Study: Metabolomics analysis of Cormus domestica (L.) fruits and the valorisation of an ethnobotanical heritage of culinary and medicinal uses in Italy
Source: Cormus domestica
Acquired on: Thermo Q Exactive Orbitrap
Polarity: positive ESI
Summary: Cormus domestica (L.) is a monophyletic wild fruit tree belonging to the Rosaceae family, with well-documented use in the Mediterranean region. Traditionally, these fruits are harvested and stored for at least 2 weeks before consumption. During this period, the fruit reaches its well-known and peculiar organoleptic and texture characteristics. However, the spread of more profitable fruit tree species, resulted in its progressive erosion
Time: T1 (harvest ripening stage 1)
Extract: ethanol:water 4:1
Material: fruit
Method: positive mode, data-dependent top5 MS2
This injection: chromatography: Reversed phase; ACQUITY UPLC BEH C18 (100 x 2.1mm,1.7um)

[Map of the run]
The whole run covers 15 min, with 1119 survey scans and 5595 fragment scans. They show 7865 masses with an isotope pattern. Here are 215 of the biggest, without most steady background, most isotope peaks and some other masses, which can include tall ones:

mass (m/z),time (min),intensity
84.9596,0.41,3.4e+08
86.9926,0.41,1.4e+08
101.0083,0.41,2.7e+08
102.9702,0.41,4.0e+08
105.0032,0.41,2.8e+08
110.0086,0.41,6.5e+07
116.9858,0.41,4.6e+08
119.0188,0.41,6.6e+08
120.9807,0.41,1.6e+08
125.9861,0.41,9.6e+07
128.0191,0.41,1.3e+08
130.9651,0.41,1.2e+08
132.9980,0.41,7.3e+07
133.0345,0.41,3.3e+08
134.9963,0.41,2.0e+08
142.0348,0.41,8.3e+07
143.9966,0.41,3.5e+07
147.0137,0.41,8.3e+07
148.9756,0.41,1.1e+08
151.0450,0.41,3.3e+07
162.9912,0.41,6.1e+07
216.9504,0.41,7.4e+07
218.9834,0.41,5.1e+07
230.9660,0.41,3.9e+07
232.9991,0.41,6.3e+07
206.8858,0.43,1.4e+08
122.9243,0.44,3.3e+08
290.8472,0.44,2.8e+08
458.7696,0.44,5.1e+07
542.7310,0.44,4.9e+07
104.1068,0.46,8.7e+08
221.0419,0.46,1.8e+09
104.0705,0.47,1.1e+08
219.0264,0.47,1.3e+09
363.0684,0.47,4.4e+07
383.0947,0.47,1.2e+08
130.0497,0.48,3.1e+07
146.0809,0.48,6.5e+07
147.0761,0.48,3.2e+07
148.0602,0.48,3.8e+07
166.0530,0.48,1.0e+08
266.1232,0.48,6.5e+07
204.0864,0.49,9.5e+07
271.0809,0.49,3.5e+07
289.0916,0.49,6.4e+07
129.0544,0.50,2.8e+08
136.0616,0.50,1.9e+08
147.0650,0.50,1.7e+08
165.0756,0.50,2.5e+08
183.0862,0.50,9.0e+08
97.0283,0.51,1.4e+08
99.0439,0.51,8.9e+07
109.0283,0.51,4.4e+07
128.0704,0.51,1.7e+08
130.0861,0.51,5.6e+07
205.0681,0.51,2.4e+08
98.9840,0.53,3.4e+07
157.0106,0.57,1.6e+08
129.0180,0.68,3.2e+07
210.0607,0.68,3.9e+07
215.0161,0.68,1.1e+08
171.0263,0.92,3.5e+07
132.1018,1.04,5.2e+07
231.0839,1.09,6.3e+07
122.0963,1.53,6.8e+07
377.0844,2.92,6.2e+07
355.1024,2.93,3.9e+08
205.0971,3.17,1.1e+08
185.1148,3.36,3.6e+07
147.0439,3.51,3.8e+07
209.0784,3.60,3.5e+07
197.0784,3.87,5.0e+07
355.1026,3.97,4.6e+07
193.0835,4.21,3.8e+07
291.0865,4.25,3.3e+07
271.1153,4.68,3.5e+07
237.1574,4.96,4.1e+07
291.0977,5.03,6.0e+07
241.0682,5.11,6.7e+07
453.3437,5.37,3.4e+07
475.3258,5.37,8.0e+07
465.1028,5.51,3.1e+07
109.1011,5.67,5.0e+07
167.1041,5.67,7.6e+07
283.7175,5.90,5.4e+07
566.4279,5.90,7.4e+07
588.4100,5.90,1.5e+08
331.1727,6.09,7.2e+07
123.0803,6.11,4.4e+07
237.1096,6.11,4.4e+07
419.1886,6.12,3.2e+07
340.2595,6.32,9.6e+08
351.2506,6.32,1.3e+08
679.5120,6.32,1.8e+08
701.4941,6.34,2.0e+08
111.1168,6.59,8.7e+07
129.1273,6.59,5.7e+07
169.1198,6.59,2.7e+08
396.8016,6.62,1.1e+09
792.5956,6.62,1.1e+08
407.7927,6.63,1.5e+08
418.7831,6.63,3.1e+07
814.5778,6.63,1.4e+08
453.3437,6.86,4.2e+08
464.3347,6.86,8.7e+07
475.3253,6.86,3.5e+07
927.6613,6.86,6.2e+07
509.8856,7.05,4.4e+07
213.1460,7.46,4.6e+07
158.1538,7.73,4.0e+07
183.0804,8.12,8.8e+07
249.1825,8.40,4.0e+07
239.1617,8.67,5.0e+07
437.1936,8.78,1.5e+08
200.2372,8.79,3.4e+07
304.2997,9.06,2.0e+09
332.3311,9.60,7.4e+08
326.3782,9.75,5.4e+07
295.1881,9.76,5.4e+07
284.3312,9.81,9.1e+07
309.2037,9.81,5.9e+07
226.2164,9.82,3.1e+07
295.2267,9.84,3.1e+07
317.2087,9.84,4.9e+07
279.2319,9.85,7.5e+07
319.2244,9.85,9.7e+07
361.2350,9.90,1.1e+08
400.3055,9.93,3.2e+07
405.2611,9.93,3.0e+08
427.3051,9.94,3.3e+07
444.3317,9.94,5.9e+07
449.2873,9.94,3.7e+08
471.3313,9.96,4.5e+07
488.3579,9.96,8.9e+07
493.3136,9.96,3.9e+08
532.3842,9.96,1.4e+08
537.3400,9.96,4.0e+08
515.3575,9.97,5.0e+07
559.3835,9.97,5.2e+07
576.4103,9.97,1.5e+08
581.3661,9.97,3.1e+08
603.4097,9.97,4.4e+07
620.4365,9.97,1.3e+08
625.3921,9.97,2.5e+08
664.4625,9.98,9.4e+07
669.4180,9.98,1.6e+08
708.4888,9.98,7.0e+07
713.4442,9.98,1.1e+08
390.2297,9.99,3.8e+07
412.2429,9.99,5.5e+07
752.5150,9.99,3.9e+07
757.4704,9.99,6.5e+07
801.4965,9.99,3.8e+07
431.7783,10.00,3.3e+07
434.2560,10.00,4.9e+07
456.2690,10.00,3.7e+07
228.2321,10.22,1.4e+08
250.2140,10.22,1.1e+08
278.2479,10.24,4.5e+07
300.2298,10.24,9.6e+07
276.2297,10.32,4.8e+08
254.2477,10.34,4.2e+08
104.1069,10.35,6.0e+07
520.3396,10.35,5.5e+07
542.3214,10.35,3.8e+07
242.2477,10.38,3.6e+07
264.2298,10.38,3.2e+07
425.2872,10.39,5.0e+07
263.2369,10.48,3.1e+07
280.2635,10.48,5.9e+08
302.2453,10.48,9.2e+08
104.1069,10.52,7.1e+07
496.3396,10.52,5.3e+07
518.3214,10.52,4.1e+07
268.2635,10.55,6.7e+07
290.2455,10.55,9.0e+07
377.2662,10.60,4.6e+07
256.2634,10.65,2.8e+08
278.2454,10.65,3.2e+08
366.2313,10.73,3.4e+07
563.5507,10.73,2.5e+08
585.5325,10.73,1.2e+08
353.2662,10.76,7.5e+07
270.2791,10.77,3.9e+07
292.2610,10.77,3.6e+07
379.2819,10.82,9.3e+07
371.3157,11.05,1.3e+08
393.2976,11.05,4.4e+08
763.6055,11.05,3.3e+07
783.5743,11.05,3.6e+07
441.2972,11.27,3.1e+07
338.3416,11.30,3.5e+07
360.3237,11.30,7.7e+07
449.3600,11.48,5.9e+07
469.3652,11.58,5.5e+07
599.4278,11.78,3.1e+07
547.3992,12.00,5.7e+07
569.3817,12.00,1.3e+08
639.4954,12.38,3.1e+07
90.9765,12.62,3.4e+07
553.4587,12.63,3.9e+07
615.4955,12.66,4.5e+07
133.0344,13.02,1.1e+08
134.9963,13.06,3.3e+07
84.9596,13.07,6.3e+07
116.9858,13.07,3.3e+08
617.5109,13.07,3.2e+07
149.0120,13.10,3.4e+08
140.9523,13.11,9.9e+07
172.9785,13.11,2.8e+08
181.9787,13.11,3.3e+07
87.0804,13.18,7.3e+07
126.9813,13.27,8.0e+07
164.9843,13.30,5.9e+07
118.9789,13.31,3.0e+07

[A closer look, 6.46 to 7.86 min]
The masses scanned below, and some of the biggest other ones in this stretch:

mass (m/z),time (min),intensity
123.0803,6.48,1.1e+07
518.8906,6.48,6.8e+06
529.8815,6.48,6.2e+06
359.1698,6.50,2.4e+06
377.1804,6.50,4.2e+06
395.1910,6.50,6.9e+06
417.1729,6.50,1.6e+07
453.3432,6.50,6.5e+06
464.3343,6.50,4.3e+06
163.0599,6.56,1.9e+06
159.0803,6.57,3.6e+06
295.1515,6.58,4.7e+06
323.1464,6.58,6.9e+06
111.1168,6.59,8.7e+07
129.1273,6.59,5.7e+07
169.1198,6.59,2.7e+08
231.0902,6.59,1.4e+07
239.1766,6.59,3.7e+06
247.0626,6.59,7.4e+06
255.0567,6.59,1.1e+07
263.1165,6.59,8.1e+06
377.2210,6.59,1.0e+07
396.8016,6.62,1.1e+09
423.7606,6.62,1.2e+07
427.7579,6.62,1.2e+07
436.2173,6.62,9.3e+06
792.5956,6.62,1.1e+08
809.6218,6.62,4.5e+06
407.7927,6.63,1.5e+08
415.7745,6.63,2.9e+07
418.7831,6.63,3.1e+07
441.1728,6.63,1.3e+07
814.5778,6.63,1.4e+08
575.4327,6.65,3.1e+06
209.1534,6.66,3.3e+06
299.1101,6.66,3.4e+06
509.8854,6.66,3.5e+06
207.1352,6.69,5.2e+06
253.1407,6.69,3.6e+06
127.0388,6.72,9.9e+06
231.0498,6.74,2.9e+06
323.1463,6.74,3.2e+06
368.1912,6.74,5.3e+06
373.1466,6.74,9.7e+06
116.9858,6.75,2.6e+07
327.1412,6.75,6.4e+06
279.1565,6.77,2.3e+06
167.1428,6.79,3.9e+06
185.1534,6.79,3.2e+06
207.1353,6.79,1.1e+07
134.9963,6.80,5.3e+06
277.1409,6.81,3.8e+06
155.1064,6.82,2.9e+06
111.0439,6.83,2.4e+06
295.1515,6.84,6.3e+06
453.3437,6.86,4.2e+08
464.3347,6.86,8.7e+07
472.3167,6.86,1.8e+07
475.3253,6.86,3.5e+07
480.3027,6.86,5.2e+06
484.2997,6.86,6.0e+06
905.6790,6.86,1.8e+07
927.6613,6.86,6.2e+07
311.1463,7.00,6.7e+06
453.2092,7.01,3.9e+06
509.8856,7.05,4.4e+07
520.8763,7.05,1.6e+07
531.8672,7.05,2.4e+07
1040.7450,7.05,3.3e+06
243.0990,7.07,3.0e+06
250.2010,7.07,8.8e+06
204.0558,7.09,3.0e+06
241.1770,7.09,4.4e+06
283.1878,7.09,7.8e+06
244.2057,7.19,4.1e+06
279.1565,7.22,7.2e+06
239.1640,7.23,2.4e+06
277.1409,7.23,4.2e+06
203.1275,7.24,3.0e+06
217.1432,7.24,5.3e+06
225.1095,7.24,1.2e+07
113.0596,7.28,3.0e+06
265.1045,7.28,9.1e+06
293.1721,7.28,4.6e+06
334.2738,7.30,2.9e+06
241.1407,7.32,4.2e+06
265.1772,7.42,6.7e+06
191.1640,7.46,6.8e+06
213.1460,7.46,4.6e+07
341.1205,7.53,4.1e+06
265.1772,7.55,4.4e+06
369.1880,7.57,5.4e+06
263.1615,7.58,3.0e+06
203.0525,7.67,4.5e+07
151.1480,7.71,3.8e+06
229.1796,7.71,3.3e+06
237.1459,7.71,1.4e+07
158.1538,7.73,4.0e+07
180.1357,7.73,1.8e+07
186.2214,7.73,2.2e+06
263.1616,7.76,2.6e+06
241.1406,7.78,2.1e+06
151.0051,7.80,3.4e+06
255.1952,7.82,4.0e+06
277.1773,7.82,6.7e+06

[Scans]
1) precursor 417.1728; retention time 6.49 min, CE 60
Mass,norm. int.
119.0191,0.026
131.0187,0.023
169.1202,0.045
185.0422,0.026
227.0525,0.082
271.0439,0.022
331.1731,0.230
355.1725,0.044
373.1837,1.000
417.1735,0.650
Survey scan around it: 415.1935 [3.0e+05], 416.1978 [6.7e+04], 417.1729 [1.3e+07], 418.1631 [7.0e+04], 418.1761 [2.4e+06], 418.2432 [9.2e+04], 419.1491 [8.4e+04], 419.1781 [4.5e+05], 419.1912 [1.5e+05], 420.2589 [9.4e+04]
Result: C17H30NaO10+; most likely C17H30O10 as [M+Na]+. No structure assigned. Estimated probability 0.98. Likely class: Fatty Acyls.
Assigned peaks: 169.1202: C8H18NaO2+ | 227.0525: C8H12NaO6+ | 331.1731: C14H28NaO7+ | 355.1725: C16H28NaO7+ | 373.1837: C16H30NaO8+ | 417.1735: precursor

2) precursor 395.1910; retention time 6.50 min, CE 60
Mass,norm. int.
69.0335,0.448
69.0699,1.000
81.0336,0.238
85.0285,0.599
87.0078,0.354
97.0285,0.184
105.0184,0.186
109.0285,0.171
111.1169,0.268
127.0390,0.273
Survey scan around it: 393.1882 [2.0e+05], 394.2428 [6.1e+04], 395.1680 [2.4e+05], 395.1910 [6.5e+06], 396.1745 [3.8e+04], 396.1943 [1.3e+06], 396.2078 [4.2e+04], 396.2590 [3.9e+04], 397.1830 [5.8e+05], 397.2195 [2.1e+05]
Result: Comes out with scan 1, and the two masses fit one molecule, C17H30O10, as [M+Na]+ there and [M+H]+ here. The ion is then C17H31O10+.
Assigned peaks: 69.0335: C4H5O+ | 69.0699: C5H9+ | 81.0336: C5H5O+ | 85.0285: C4H5O2+ | 87.0078: C3H3O3+ | 97.0285: C5H5O2+ | 105.0184: C3H5O4+ | 109.0285: C6H5O2+ | 111.1169: C8H15+ | 127.0390: C6H7O3+

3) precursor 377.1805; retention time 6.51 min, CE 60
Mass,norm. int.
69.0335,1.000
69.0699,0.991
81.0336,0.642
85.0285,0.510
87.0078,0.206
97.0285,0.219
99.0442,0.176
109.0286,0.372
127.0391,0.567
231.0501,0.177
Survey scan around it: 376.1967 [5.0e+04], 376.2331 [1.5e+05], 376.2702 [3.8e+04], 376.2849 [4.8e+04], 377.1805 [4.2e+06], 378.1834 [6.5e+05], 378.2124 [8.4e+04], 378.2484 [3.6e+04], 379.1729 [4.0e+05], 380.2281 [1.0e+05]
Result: Ion formula C17H29O9+; adduct and structure open. Estimated probability 0.99.
Assigned peaks: 69.0335: C4H5O+ | 69.0699: C5H9+ | 81.0336: C5H5O+ | 85.0285: C4H5O2+ | 87.0078: C3H3O3+ | 97.0285: C5H5O2+ | 99.0442: C5H7O2+ | 109.0286: C6H5O2+ | 127.0391: C6H7O3+ | 231.0501: C9H11O7+

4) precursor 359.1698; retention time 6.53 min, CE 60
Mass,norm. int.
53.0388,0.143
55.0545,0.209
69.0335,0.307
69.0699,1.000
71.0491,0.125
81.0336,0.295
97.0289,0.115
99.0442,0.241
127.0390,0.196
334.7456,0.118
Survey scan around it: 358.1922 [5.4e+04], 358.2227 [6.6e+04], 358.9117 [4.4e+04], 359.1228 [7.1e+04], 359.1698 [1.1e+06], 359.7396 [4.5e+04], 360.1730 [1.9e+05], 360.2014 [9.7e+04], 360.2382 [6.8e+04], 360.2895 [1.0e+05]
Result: Ion formula C17H27O8+; adduct and structure open. Estimated probability 0.98.
Assigned peaks: 53.0388: C4H5+ | 55.0545: C4H7+ | 69.0335: C4H5O+ | 69.0699: C5H9+ | 71.0491: C4H7O+ | 81.0336: C5H5O+ | 97.0289: C5H5O2+ | 99.0442: C5H7O2+ | 127.0390: C6H7O3+

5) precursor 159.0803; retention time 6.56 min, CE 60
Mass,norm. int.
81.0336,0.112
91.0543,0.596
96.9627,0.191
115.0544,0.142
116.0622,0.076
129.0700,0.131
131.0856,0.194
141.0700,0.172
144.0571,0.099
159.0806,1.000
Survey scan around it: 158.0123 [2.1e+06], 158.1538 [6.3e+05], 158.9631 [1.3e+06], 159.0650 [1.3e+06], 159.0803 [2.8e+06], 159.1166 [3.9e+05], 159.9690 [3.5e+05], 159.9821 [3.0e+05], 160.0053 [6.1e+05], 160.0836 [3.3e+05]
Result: Ion formula C11H11O+; adduct and structure open. Estimated probability 0.99.
Assigned peaks: 81.0336: C5H5O+ | 91.0543: C7H7+ | 115.0544: C9H7+ | 116.0622: C9H8+• | 129.0700: C10H9+ | 131.0856: C10H11+ | 141.0700: C11H9+ | 144.0571: C10H8O+• | 159.0806: precursor

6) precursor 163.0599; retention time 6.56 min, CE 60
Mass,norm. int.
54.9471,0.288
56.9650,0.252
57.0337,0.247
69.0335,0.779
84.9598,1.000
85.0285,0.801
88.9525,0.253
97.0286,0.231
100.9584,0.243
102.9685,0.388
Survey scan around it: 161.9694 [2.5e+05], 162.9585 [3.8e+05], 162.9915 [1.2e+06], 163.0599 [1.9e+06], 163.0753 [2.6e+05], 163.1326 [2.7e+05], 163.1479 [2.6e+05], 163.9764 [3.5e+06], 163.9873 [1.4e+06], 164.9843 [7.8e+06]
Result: Ion formula C6H11O5+; adduct and structure open. Estimated probability 1.00. The spectrum may be mixed.
Assigned peaks: 57.0337: C3H5O+ | 69.0335: C4H5O+ | 85.0285: C4H5O2+ | 97.0286: C5H5O2+

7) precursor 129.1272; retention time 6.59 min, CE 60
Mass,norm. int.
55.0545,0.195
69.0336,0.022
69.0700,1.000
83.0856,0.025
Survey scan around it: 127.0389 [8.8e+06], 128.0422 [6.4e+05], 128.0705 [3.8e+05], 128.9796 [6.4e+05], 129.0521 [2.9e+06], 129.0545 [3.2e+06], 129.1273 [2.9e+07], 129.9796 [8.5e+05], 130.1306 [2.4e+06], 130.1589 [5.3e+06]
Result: C8H17O+; most likely C8H16O as [M+H]+. No structure assigned. Estimated probability 0.88.
Assigned peaks: 55.0545: C4H7+ | 69.0700: C5H9+

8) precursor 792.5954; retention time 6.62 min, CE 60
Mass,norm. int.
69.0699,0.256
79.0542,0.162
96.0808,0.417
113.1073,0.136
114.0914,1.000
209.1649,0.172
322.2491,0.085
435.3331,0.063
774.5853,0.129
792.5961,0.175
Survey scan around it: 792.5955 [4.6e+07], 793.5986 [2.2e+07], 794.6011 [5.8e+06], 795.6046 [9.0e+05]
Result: Mass differences fit H2O to 774.5853. Low-mass fragments fit 114.0914 C6H12NO+, 113.1073 C6H13N2+, 96.0808 C6H10N+, 79.0542 C6H7+, 69.0699 C5H9+.

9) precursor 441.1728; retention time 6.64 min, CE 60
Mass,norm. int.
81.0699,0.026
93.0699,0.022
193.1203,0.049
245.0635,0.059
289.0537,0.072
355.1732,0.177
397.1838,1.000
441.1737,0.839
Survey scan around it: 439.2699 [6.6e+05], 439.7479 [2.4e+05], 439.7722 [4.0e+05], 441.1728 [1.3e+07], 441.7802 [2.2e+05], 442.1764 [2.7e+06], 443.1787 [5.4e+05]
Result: C19H30NaO10+; most likely C19H30O10 as [M+Na]+. No structure assigned. Estimated probability 0.99.
Assigned peaks: 193.1203: C10H18NaO2+ | 245.0635: C8H14NaO7+ | 289.0537: C9H14NaO9+ | 355.1732: C16H28NaO7+ | 397.1838: C18H30NaO8+ | 441.1737: precursor

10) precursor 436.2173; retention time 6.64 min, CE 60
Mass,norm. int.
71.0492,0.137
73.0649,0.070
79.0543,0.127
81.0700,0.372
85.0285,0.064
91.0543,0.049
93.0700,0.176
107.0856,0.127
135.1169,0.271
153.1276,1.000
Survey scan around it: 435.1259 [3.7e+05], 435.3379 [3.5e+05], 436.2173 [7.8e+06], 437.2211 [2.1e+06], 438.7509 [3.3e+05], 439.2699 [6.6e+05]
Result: Elutes with scan 9, and the two masses fit one molecule, C19H30O10, as [M+Na]+ there and [M+NH4]+ here. That would make the ion C19H34NO10+.
Assigned peaks: 71.0492: C4H7O+ | 73.0649: C4H9O+ | 79.0543: C6H7+ | 81.0700: C6H9+ | 85.0285: C4H5O2+ | 91.0543: C7H7+ | 93.0700: C7H9+ | 107.0856: C8H11+ | 135.1169: C10H15+ | 153.1276: C10H17O+

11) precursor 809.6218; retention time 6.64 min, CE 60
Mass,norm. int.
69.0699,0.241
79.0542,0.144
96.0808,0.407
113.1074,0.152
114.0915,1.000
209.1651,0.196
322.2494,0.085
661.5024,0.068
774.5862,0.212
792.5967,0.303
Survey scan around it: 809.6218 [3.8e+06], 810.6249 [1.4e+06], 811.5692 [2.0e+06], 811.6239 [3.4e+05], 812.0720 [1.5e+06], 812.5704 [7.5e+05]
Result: Tentative composition C42H81N8O7+. Estimated probability 0.52.
Assigned peaks: 69.0699: C5H9+ | 79.0542: C6H7+ | 96.0808: C6H10N+ | 113.1074: C6H13N2+ | 114.0915: C6H12NO+ | 209.1651: C12H21N2O+ | 322.2494: C18H32N3O2+ | 774.5862: C42H76N7O6+ | 792.5967: C42H78N7O7+
Chance of each structure for C42H77N7O7 [M+NH4]+: O=C1CCCCCNC(=O)CCCCCNC(=O)CCCCCNC(=O)CCCCCNC(=O)CCCCCNC(=O)CCCCCNC(=O)CCCCCN1: 0.23 | something else: 0.77

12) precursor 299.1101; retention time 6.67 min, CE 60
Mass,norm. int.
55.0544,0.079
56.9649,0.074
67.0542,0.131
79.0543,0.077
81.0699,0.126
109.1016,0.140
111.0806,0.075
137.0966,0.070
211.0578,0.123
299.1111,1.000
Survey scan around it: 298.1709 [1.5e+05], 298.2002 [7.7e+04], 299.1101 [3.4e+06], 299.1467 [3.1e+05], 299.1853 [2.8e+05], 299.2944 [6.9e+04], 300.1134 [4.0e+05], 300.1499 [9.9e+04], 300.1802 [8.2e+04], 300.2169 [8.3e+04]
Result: Tentatively Triethyl citrate, CCOC(=O)CC(O)(CC(=O)OCC)C(=O)OCC or a related isomer (C12H20O7, [M+Na]+). A better scan would help confirm this. Estimated probability 0.53.
Assigned peaks: 55.0544: C4H7+ | 67.0542: C5H7+ | 79.0543: C6H7+ | 81.0699: C6H9+ | 109.1016: C8H13+ | 111.0806: C7H11O+ | 137.0966: C9H13O+ | 211.0578: C8H12NaO5+ | 299.1111: precursor
Chance of each structure for C12H20O7 [M+Na]+: Triethyl citrate, CCOC(=O)CC(O)(CC(=O)OCC)C(=O)OCC: 0.27 | something else: 0.73

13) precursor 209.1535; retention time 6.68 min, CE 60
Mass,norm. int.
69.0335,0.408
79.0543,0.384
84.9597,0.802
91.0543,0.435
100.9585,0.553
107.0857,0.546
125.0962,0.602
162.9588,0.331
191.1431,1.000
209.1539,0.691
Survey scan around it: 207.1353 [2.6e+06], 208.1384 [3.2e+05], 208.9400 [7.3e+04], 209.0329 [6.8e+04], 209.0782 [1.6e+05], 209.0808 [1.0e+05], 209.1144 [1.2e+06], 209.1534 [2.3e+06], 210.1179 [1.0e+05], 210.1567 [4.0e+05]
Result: C13H21O2+; most likely C13H20O2 as [M+H]+. No structure assigned. Estimated probability 0.73.
Assigned peaks: 69.0335: C4H5O+ | 79.0543: C6H7+ | 91.0543: C7H7+ | 107.0857: C8H11+ | 125.0962: C8H13O+ | 191.1431: C13H19O+ | 209.1539: precursor

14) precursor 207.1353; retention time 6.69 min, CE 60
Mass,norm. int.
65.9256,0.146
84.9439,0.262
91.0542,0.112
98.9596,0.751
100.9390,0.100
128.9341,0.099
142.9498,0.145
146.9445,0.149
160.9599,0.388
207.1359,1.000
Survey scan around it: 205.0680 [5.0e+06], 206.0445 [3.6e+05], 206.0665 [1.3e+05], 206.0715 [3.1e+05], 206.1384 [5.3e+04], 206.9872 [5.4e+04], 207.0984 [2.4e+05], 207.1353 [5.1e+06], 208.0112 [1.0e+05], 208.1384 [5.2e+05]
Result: Tentative composition C11H20NaO2+. Some main peaks are unassigned, so the spectrum may be mixed.

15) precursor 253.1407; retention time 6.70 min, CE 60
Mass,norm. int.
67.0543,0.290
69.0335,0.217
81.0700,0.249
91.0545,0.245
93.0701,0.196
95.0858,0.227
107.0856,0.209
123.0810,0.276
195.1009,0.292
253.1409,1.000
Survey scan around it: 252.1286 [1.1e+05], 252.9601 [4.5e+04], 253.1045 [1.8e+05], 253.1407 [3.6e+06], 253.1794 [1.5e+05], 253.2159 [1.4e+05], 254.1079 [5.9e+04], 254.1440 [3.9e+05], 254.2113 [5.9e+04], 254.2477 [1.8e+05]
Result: C12H22NaO4+; most likely C12H22O4 as [M+Na]+. No structure assigned. A better scan would help confirm this. Estimated probability 0.88.
Assigned peaks: 67.0543: C5H7+ | 69.0335: C4H5O+ | 81.0700: C6H9+ | 91.0545: C7H7+ | 93.0701: C7H9+ | 95.0858: C7H11+ | 107.0856: C8H11+ | 123.0810: C8H11O+ | 253.1409: precursor

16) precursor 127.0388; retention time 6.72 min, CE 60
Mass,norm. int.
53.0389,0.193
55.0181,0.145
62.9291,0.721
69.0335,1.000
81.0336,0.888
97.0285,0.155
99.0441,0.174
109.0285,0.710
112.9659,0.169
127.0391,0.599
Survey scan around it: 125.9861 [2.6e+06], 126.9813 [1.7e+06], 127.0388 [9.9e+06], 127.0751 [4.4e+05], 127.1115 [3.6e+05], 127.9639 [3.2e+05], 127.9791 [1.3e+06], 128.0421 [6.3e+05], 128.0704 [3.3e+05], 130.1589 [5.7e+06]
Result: Ion formula C6H7O3+; adduct and structure open. May be an in-source fragment. Estimated probability 1.00.
Assigned peaks: 53.0389: C4H5+ | 55.0181: C3H3O+ | 69.0335: C4H5O+ | 81.0336: C5H5O+ | 97.0285: C5H5O2+ | 99.0441: C5H7O2+ | 109.0285: C6H5O2+ | 127.0391: precursor

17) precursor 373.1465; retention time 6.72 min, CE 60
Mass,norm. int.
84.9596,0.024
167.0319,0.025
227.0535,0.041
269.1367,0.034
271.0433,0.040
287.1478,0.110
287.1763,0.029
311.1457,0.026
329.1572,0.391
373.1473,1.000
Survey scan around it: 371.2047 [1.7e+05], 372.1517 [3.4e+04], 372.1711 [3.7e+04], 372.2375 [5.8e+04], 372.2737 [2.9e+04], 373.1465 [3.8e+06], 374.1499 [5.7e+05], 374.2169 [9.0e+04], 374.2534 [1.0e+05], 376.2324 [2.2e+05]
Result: C15H26NaO9+; most likely C15H26O9 as [M+Na]+. No structure assigned. Estimated probability 0.97.
Assigned peaks: 167.0319: C6H8NaO4+ | 227.0535: C8H12NaO6+ | 269.1367: C12H22NaO5+ | 271.0433: C9H12NaO8+ | 329.1572: C14H26NaO7+ | 373.1473: precursor
Chance of each structure for C15H26O9 [M+Na]+: CCCCCCOC1OC(COC(=O)CC(=O)O)C(O)C(O)C1O (in silico): 0.20 | something else: 0.80

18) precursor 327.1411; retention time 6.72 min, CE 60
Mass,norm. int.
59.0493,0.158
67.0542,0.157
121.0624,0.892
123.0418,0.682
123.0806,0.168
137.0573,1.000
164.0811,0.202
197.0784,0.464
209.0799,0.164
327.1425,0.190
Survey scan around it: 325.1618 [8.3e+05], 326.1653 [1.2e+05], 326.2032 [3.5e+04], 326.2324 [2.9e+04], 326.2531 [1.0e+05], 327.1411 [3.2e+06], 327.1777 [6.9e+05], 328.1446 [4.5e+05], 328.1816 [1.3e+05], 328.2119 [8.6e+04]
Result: C14H24NaO7+; most likely C14H24O7 as [M+Na]+. No structure assigned. Estimated probability 0.73.
Assigned peaks: 59.0493: C3H7O+ | 67.0542: C5H7+ | 121.0624: C6H10NaO+ | 123.0418: C5H8NaO2+ | 123.0806: C8H11O+ | 137.0573: C6H10NaO2+ | 197.0784: C8H14NaO4+ | 327.1425: precursor

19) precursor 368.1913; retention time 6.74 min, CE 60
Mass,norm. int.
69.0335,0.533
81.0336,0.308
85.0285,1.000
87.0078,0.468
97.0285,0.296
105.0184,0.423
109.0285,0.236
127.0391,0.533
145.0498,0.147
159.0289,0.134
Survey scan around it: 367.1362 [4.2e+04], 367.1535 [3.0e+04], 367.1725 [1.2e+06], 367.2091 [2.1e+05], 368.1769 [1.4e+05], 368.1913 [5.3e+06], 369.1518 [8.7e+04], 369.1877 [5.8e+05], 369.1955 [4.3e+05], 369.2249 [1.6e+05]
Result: Comes out with scan 17, and the two masses fit one molecule, C15H26O9, as [M+Na]+ there and [M+NH4]+ here. So this ion is probably C15H30NO9+.
Assigned peaks: 69.0335: C4H5O+ | 81.0336: C5H5O+ | 85.0285: C4H5O2+ | 87.0078: C3H3O3+ | 97.0285: C5H5O2+ | 105.0184: C3H5O4+ | 109.0285: C6H5O2+ | 127.0391: C6H7O3+ | 145.0498: C6H9O4+ | 159.0289: C6H7O5+
Chance of each structure for C15H26O9 [M+NH4]+: CCCCCCOC1OC(COC(=O)CC(=O)O)C(O)C(O)C1O (in silico): 0.18 | something else: 0.82

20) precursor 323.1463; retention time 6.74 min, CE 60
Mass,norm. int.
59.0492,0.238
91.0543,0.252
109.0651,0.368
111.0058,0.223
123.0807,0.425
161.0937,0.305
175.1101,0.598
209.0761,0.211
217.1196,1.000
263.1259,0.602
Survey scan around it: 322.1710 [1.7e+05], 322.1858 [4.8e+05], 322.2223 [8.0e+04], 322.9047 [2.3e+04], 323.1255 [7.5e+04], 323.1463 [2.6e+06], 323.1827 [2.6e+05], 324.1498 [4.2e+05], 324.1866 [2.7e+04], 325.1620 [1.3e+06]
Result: Mass differences fit C2H4O2 to 263.1259, C6H10O5 to 161.0937. Low-mass fragments fit 123.0807 C8H11O+, 109.0651 C7H9O+, 91.0543 C7H7+, 59.0492 C3H7O+.

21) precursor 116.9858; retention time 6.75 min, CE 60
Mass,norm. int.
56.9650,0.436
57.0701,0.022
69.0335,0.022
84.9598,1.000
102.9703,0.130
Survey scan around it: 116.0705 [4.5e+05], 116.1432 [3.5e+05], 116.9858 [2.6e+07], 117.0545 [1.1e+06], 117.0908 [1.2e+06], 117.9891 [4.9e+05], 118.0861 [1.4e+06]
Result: Likely inorganic or metal-containing ion. Estimated probability 0.80.

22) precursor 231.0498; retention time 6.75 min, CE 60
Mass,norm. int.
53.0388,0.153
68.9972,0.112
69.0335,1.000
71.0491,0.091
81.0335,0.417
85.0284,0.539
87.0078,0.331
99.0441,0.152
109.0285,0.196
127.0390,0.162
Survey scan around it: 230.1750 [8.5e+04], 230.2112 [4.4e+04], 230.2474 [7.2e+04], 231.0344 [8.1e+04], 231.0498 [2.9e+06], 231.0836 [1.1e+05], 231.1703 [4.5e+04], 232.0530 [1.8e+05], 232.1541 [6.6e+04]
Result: Ion formula C9H11O7+; adduct and structure open. Estimated probability 0.99.
Assigned peaks: 53.0388: C4H5+ | 68.9972: C3HO2+ | 69.0335: C4H5O+ | 71.0491: C4H7O+ | 81.0335: C5H5O+ | 85.0284: C4H5O2+ | 87.0078: C3H3O3+ | 99.0441: C5H7O2+ | 109.0285: C6H5O2+ | 127.0390: C6H7O3+

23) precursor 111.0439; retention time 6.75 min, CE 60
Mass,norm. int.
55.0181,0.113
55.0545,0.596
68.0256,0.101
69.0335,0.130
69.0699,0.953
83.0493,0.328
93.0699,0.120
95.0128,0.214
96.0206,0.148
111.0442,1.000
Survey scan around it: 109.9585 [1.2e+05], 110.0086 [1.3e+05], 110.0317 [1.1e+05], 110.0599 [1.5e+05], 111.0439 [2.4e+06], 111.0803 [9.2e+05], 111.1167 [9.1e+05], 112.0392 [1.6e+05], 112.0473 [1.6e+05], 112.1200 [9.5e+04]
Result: Ion formula C6H7O2+; adduct and structure open. Estimated probability 1.00.
Assigned peaks: 55.0181: C3H3O+ | 55.0545: C4H7+ | 69.0335: C4H5O+ | 83.0493: C5H7O+ | 95.0128: C5H3O2+ | 96.0206: C5H4O2+• | 111.0442: precursor

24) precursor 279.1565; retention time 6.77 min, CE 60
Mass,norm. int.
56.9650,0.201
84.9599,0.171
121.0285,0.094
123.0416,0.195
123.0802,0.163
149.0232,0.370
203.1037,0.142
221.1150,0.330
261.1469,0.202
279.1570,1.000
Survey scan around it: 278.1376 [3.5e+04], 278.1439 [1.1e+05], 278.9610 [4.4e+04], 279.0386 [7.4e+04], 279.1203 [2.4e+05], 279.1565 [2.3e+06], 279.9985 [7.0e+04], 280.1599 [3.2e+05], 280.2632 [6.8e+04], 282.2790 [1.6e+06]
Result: C14H24NaO4+; most likely C14H24O4 as [M+Na]+. No structure assigned. Estimated probability 0.93.
Assigned peaks: 121.0285: C7H5O2+ | 123.0416: C5H8NaO2+ | 123.0802: C8H11O+ | 203.1037: C11H16NaO2+ | 221.1150: C11H18NaO3+ | 261.1469: C14H22NaO3+ | 279.1570: precursor

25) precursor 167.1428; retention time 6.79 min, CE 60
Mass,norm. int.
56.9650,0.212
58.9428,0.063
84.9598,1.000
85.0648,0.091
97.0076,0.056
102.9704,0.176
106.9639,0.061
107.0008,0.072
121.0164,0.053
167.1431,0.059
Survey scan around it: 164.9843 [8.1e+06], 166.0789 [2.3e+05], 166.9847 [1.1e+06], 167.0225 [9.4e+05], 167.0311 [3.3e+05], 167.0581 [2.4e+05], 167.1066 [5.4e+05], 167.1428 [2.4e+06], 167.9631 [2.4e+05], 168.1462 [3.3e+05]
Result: Ion formula C11H19O+; adduct and structure open. This ion alone may not settle the call. Some main peaks are unassigned, so the spectrum may be mixed. The spectrum may be mixed.

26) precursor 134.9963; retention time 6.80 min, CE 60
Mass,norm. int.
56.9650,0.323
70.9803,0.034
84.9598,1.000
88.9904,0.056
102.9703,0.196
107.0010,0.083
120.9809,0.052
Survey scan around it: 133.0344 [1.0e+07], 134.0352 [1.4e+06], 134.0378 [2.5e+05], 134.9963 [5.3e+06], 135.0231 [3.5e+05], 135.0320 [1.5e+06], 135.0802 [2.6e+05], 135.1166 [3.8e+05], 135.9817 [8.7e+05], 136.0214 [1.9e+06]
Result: Likely calcium adduct ion: CaC2H7O4+. Estimated probability 0.78.

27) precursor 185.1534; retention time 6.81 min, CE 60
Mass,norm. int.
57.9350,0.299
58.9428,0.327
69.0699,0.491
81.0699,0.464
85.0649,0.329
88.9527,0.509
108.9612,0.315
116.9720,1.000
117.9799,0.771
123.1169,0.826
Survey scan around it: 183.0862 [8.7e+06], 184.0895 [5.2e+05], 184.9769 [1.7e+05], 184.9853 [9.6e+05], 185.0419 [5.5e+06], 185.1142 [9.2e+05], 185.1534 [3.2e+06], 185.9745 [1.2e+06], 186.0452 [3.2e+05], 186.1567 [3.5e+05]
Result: C11H21O2+; most likely C11H20O2 as [M+H]+. No structure assigned. Estimated probability 0.80. The spectrum may be mixed.
Assigned peaks: 69.0699: C5H9+ | 81.0699: C6H9+ | 85.0649: C5H9O+ | 123.1169: C9H15+

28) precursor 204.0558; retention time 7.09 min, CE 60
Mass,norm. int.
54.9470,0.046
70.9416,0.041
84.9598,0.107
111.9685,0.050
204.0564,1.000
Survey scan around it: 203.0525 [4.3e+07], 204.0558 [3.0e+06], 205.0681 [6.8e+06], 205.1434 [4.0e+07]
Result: Tentative composition C6H12NaO6+. The selected precursor is its M+1 isotope peak.

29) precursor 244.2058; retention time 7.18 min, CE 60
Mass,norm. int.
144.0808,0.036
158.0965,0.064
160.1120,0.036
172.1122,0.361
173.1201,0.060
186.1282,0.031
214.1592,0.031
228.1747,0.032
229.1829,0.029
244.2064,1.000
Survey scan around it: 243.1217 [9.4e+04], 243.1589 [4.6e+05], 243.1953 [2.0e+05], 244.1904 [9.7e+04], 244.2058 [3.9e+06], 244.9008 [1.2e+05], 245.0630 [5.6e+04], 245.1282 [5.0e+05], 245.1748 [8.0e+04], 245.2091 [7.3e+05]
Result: Ion formula C17H26N+; adduct and structure open. Estimated probability 0.99.
Assigned peaks: 144.0808: C10H10N+ | 158.0965: C11H12N+ | 160.1120: C11H14N+ | 172.1122: C12H14N+ | 173.1201: C12H15N+• | 186.1282: C13H16N+ | 214.1592: C15H20N+ | 228.1747: C16H22N+ | 244.2064: precursor

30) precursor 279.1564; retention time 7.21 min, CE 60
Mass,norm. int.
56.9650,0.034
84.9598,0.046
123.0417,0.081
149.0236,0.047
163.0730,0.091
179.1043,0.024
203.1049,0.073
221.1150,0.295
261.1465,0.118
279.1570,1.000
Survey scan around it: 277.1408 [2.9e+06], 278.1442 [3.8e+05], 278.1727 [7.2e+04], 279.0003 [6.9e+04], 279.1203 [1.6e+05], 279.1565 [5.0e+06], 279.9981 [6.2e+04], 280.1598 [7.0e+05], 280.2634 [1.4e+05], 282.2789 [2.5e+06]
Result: C14H24NaO4+; most likely C14H24O4 as [M+Na]+. No structure assigned. Estimated probability 0.93.
Assigned peaks: 123.0417: C5H8NaO2+ | 163.0730: C8H12NaO2+ | 179.1043: C9H16NaO2+ | 203.1049: C11H16NaO2+ | 221.1150: C11H18NaO3+ | 261.1465: C14H22NaO3+ | 279.1570: precursor

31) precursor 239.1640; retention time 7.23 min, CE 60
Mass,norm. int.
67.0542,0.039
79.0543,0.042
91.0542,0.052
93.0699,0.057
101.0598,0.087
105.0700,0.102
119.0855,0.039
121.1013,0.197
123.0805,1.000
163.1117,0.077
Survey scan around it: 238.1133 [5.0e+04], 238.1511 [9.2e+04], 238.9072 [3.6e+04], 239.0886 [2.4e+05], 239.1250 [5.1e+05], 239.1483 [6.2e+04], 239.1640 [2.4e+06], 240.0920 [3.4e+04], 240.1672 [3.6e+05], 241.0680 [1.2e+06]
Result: C14H23O3+; most likely C14H22O3 as [M+H]+. No structure assigned. Estimated probability 0.83.
Assigned peaks: 79.0543: C6H7+ | 91.0542: C7H7+ | 93.0699: C7H9+ | 101.0598: C5H9O2+ | 105.0700: C8H9+ | 121.1013: C9H13+ | 123.0805: C8H11O+ | 163.1117: C11H15O+

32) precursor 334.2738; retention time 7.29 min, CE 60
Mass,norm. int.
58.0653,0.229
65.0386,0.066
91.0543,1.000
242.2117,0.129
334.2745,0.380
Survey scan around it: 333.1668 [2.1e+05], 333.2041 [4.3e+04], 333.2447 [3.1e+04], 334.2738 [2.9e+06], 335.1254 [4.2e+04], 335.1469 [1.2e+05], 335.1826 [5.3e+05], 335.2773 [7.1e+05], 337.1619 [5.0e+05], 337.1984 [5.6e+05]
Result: C21H36NO2+; most likely C21H36NO2 as [M]+. No structure assigned. Estimated probability 0.98.
Assigned peaks: 58.0653: C3H8N+ | 65.0386: C5H5+ | 91.0543: C7H7+ | 242.2117: C14H28NO2+ | 334.2745: precursor
Chance of each structure for C21H36NO2 [M]+: C[N+](C)(CCCCCCCCCCCC(=O)O)Cc1ccccc1 (in silico): 0.20 | something else: 0.80

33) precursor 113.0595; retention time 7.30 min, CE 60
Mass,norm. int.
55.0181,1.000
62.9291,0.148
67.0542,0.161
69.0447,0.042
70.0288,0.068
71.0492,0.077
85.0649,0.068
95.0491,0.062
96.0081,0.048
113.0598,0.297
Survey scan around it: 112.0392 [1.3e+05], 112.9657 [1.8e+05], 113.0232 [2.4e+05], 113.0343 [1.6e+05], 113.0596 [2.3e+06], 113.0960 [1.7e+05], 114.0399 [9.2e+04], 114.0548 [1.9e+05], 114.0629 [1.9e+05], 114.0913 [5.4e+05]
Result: C6H9O2+; most likely C6H8O2 as [M+H]+. No structure assigned. Estimated probability 0.92.
Assigned peaks: 55.0181: C3H3O+ | 67.0542: C5H7+ | 71.0492: C4H7O+ | 85.0649: C5H9O+ | 95.0491: C6H7O+ | 113.0598: precursor

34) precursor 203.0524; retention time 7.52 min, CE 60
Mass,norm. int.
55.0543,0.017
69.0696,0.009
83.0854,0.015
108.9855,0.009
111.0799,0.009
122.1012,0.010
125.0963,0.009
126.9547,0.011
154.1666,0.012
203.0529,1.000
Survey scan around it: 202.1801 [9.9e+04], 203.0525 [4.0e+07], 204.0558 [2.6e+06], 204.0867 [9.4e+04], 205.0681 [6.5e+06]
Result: Ion formula C6H12NaO6+; adduct and structure open. A better scan would help confirm this.

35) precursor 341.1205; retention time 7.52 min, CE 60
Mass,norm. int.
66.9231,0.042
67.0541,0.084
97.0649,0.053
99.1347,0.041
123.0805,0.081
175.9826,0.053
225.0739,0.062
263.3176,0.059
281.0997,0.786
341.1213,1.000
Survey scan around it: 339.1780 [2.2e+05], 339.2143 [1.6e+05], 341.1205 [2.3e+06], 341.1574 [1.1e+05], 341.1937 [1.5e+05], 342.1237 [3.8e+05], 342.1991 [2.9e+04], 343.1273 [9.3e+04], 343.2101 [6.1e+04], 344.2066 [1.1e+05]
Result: [M+Na]+ of C14H22O8, probably Acetyltriethyl citrate, CCOC(=O)CC(CC(=O)OCC)(OC(C)=O)C(=O)OCC. Estimated probability 0.75.
Assigned peaks: 67.0541: C5H7+ | 97.0649: C6H9O+ | 123.0805: C8H11O+ | 225.0739: C9H14NaO5+ | 281.0997: C12H18NaO6+ | 341.1213: precursor
Chance of each structure for C14H22O8 [M+Na]+: Acetyltriethyl citrate, CCOC(=O)CC(CC(=O)OCC)(OC(C)=O)C(=O)OCC: 0.75 | something else: 0.25

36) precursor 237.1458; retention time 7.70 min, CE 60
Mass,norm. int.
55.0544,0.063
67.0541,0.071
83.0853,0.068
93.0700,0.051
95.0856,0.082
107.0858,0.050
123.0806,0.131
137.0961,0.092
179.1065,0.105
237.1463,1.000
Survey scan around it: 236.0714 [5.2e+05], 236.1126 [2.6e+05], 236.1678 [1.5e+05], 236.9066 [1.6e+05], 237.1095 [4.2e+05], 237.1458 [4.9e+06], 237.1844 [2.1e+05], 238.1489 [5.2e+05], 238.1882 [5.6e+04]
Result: Ion formula C12H22NaO3+; adduct and structure open. This ion alone may not settle the call. Estimated probability 0.98.
Assigned peaks: 55.0544: C4H7+ | 67.0541: C5H7+ | 83.0853: C6H11+ | 93.0700: C7H9+ | 95.0856: C7H11+ | 107.0858: C8H11+ | 123.0806: C8H11O+ | 137.0961: C9H13O+ | 237.1463: precursor

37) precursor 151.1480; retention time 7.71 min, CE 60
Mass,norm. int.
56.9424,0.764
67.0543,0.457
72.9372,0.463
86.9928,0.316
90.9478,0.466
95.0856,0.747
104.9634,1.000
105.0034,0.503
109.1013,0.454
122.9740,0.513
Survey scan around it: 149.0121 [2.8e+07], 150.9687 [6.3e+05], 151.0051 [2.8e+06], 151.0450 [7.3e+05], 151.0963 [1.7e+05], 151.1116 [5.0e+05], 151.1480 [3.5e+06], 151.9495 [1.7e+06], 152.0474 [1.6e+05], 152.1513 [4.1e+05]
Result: Tentative composition C11H19+. Some main peaks are unassigned, so the spectrum may be mixed. The spectrum may be mixed.

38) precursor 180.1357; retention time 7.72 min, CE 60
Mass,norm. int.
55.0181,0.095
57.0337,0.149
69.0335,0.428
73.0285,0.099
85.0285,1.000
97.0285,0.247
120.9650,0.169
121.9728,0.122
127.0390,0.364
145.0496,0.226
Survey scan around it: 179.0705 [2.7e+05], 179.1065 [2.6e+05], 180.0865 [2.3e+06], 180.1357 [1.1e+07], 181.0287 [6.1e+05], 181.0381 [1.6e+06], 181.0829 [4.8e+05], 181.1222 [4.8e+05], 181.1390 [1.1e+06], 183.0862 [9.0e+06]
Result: Low-mass fragments fit 57.0337 C3H5O+.

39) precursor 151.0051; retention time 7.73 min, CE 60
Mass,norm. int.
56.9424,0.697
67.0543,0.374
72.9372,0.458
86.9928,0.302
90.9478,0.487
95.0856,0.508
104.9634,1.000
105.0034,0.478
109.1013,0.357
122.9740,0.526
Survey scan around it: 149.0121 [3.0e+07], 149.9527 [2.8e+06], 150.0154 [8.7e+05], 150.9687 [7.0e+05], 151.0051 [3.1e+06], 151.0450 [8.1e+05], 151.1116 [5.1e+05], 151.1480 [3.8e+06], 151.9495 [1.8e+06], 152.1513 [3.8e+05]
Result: Likely inorganic or metal-containing ion. Estimated probability 0.80. The spectrum may be mixed.

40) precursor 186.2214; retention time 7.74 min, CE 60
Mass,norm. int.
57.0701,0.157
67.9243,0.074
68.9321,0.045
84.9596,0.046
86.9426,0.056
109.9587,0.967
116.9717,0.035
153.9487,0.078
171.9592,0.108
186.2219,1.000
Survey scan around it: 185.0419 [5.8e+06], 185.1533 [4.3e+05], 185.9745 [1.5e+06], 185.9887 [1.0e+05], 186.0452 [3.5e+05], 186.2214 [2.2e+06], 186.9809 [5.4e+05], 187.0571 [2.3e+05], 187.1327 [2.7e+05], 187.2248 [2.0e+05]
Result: Tentative composition C12H28N+. The spectrum may be mixed.

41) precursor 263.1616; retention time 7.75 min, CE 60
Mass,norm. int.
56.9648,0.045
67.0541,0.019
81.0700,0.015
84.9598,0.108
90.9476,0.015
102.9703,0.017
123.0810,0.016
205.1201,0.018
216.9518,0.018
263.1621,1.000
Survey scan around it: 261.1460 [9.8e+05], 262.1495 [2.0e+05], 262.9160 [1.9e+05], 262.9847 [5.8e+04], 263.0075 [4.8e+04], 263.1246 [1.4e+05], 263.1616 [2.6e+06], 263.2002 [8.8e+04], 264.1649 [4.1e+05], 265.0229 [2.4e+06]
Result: Tentative composition C14H24NaO3+. This ion alone may not settle the call.

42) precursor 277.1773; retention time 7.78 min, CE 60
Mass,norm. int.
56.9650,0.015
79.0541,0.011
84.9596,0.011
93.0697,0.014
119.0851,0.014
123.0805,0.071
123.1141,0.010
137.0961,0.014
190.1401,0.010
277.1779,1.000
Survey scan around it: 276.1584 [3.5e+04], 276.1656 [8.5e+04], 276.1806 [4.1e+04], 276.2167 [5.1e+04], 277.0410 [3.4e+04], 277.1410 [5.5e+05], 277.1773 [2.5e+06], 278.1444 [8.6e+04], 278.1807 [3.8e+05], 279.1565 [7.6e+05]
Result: C15H26NaO3+; most likely C15H26O3 as [M+Na]+. No structure assigned. This ion alone may not settle the call. Estimated probability 0.87.
Assigned peaks: 79.0541: C6H7+ | 93.0697: C7H9+ | 119.0851: C9H11+ | 123.0805: C8H11O+ | 137.0961: C9H13O+ | 277.1779: precursor

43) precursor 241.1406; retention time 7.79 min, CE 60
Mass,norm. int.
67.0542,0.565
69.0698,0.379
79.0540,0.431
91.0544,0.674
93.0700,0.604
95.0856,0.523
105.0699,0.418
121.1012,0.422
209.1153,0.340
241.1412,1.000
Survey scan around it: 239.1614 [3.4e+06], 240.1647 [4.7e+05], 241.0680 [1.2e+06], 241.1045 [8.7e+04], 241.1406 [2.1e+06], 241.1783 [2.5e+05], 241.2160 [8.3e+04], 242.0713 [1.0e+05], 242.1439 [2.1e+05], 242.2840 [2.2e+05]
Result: Mass differences fit CH4O to 209.1153. Low-mass fragments fit 69.0698 C5H9+.

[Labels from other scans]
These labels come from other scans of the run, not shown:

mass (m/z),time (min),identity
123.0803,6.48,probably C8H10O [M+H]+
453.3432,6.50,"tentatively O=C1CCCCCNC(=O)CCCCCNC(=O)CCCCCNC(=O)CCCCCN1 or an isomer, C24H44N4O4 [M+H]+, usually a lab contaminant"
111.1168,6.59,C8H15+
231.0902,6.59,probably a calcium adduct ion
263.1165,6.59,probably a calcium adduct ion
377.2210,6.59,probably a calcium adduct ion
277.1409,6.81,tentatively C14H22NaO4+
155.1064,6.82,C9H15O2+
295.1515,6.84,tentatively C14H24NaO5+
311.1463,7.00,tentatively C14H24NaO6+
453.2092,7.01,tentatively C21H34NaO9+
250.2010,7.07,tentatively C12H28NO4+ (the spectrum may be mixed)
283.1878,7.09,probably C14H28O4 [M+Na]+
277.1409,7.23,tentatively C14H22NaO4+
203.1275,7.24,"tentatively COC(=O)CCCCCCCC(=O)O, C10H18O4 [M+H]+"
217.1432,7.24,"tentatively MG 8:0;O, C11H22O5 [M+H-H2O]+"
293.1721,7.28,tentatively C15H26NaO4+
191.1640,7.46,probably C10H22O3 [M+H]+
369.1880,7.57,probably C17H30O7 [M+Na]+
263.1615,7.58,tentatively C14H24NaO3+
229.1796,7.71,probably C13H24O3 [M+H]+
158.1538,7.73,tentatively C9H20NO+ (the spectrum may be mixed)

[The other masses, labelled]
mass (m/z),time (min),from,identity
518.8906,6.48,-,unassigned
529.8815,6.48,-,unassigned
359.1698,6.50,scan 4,C17H27O8+
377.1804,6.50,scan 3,C17H29O9+
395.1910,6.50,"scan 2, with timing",probably [M+H]+ of the molecule that gives 417.1729 (C17H30O10)
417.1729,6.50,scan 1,probably C17H30O10 [M+Na]+
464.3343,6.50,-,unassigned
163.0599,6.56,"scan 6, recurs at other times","C6H11O5+ (the spectrum may be mixed) (perhaps background, or a peak's tail)"
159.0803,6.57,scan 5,C11H11O+
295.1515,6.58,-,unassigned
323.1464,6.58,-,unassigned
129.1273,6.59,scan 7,probably C8H16O [M+H]+
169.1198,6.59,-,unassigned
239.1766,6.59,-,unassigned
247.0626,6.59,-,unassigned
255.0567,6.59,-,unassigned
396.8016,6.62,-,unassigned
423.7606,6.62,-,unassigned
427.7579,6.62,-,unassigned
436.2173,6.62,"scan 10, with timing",probably [M+NH4]+ of the molecule that gives 441.1728 (C19H30O10)
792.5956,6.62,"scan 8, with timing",probably [M+H]+ of the molecule that gives 809.6218 (tentatively C42H77N7O7)
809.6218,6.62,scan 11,"tentatively C42H81N8O7+, which with 792.5956 and 814.5778 fits [M+NH4]+ of C42H77N7O7"
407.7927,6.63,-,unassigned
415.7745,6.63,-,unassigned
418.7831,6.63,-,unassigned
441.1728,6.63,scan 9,probably C19H30O10 [M+Na]+
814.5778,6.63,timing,probably [M+Na]+ of the molecule that gives 809.6218 (tentatively C42H77N7O7)
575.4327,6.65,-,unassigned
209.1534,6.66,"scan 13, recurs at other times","probably C13H20O2 [M+H]+ (perhaps background, or a peak's tail)"
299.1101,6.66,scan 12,"tentatively Triethyl citrate or an isomer, C12H20O7 [M+Na]+, usually a lab contaminant"
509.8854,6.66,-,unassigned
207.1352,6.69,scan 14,tentatively C11H20NaO2+ (the spectrum may be mixed)
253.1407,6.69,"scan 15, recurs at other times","probably C12H22O4 [M+Na]+ (perhaps background, or a peak's tail)"
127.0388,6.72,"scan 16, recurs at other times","C6H7O3+ (perhaps background, or a peak's tail)"
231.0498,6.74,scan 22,C9H11O7+
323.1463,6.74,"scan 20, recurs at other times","unassigned (perhaps background, or a peak's tail)"
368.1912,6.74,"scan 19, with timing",probably [M+NH4]+ of the molecule that gives 373.1466 (C15H26O9)
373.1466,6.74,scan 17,probably C15H26O9 [M+Na]+
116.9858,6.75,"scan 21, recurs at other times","probably an inorganic or metal-containing ion (perhaps background, or a peak's tail)"
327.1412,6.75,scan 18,probably C14H24O7 [M+Na]+
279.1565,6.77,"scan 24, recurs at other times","probably C14H24O4 [M+Na]+ (perhaps background, or a peak's tail)"
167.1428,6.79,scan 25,probably C11H19O+ (the spectrum may be mixed)
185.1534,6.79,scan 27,probably C11H20O2 [M+H]+ (the spectrum may be mixed)
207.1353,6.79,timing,probably [M+Na]+ of the molecule that gives 185.1534 (C11H20O2)
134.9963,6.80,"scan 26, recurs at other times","probably a calcium adduct ion (perhaps background, or a peak's tail)"
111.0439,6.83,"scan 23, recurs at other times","C6H7O2+ (perhaps background, or a peak's tail)"
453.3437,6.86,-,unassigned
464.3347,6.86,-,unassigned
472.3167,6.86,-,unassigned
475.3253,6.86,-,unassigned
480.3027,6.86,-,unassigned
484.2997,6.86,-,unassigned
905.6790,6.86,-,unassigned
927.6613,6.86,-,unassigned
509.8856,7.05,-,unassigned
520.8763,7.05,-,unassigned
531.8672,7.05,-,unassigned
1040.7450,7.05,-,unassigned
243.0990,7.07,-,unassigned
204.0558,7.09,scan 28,perhaps an isotope peak of C6H12NaO6+
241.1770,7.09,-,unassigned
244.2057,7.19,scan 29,C17H26N+
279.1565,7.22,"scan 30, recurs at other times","probably C14H24O4 [M+Na]+ (perhaps background, or a peak's tail)"
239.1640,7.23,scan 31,probably C14H22O3 [M+H]+
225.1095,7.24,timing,probably [M+Na]+ of the molecule that gives 203.1275 (tentatively COC(=O)CCCCCCCC(=O)O)
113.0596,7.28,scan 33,probably C6H8O2 [M+H]+
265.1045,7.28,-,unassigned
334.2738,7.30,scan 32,probably C21H36NO2 [M]+
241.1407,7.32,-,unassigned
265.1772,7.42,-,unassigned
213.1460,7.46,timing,probably [M+Na]+ of the molecule that gives 191.1640 (C10H22O3)
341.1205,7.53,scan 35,"likely Acetyltriethyl citrate, C14H22O8 [M+Na]+, usually a lab contaminant"
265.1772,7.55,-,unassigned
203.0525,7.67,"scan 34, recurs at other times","probably C6H12NaO6+ (perhaps background, or a peak's tail)"
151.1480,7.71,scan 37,tentatively C11H19+ (the spectrum may be mixed)
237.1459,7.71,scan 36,probably C12H22NaO3+
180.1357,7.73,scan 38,unassigned
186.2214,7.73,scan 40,tentatively C12H28N+ (the spectrum may be mixed)
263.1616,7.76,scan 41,tentatively C14H24NaO3+
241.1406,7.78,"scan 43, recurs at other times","unassigned (perhaps background, or a peak's tail)"
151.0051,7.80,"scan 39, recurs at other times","probably an inorganic or metal-containing ion (perhaps background, or a peak's tail)"
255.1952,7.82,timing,probably [M+H]+ of the molecule that gives 277.1773 (C15H26O3)
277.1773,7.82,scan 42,probably C15H26O3 [M+Na]+

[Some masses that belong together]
- At 6.50 min, 2 masses probably come from one molecule, C17H30O10: 417.1729 [M+Na]+ and 395.1910 [M+H]+.
- At 6.62 min, 3 masses probably come from one molecule, C42H77N7O7: 809.6218 [M+NH4]+, 792.5956 [M+H]+ and 814.5778 [M+Na]+.
- At 6.63 min, 2 masses probably come from one molecule, C19H30O10: 441.1728 [M+Na]+ and 436.2173 [M+NH4]+.
- At 6.74 min, 2 masses probably come from one molecule, C15H26O9: 373.1466 [M+Na]+ and 368.1912 [M+NH4]+.
- At 6.79 min, 2 masses probably come from one molecule, C11H20O2: 185.1534 [M+H]+ and 207.1353 [M+Na]+.
- At 7.24 min, 2 masses probably come from one molecule, tentatively COC(=O)CCCCCCCC(=O)O (C10H18O4): 203.1275 [M+H]+ and 225.1095 [M+Na]+.
- At 7.46 min, 2 masses probably come from one molecule, C10H22O3: 191.1640 [M+H]+ and 213.1460 [M+Na]+.
- At 7.82 min, 2 masses probably come from one molecule, C15H26O3: 277.1773 [M+Na]+ and 255.1952 [M+H]+.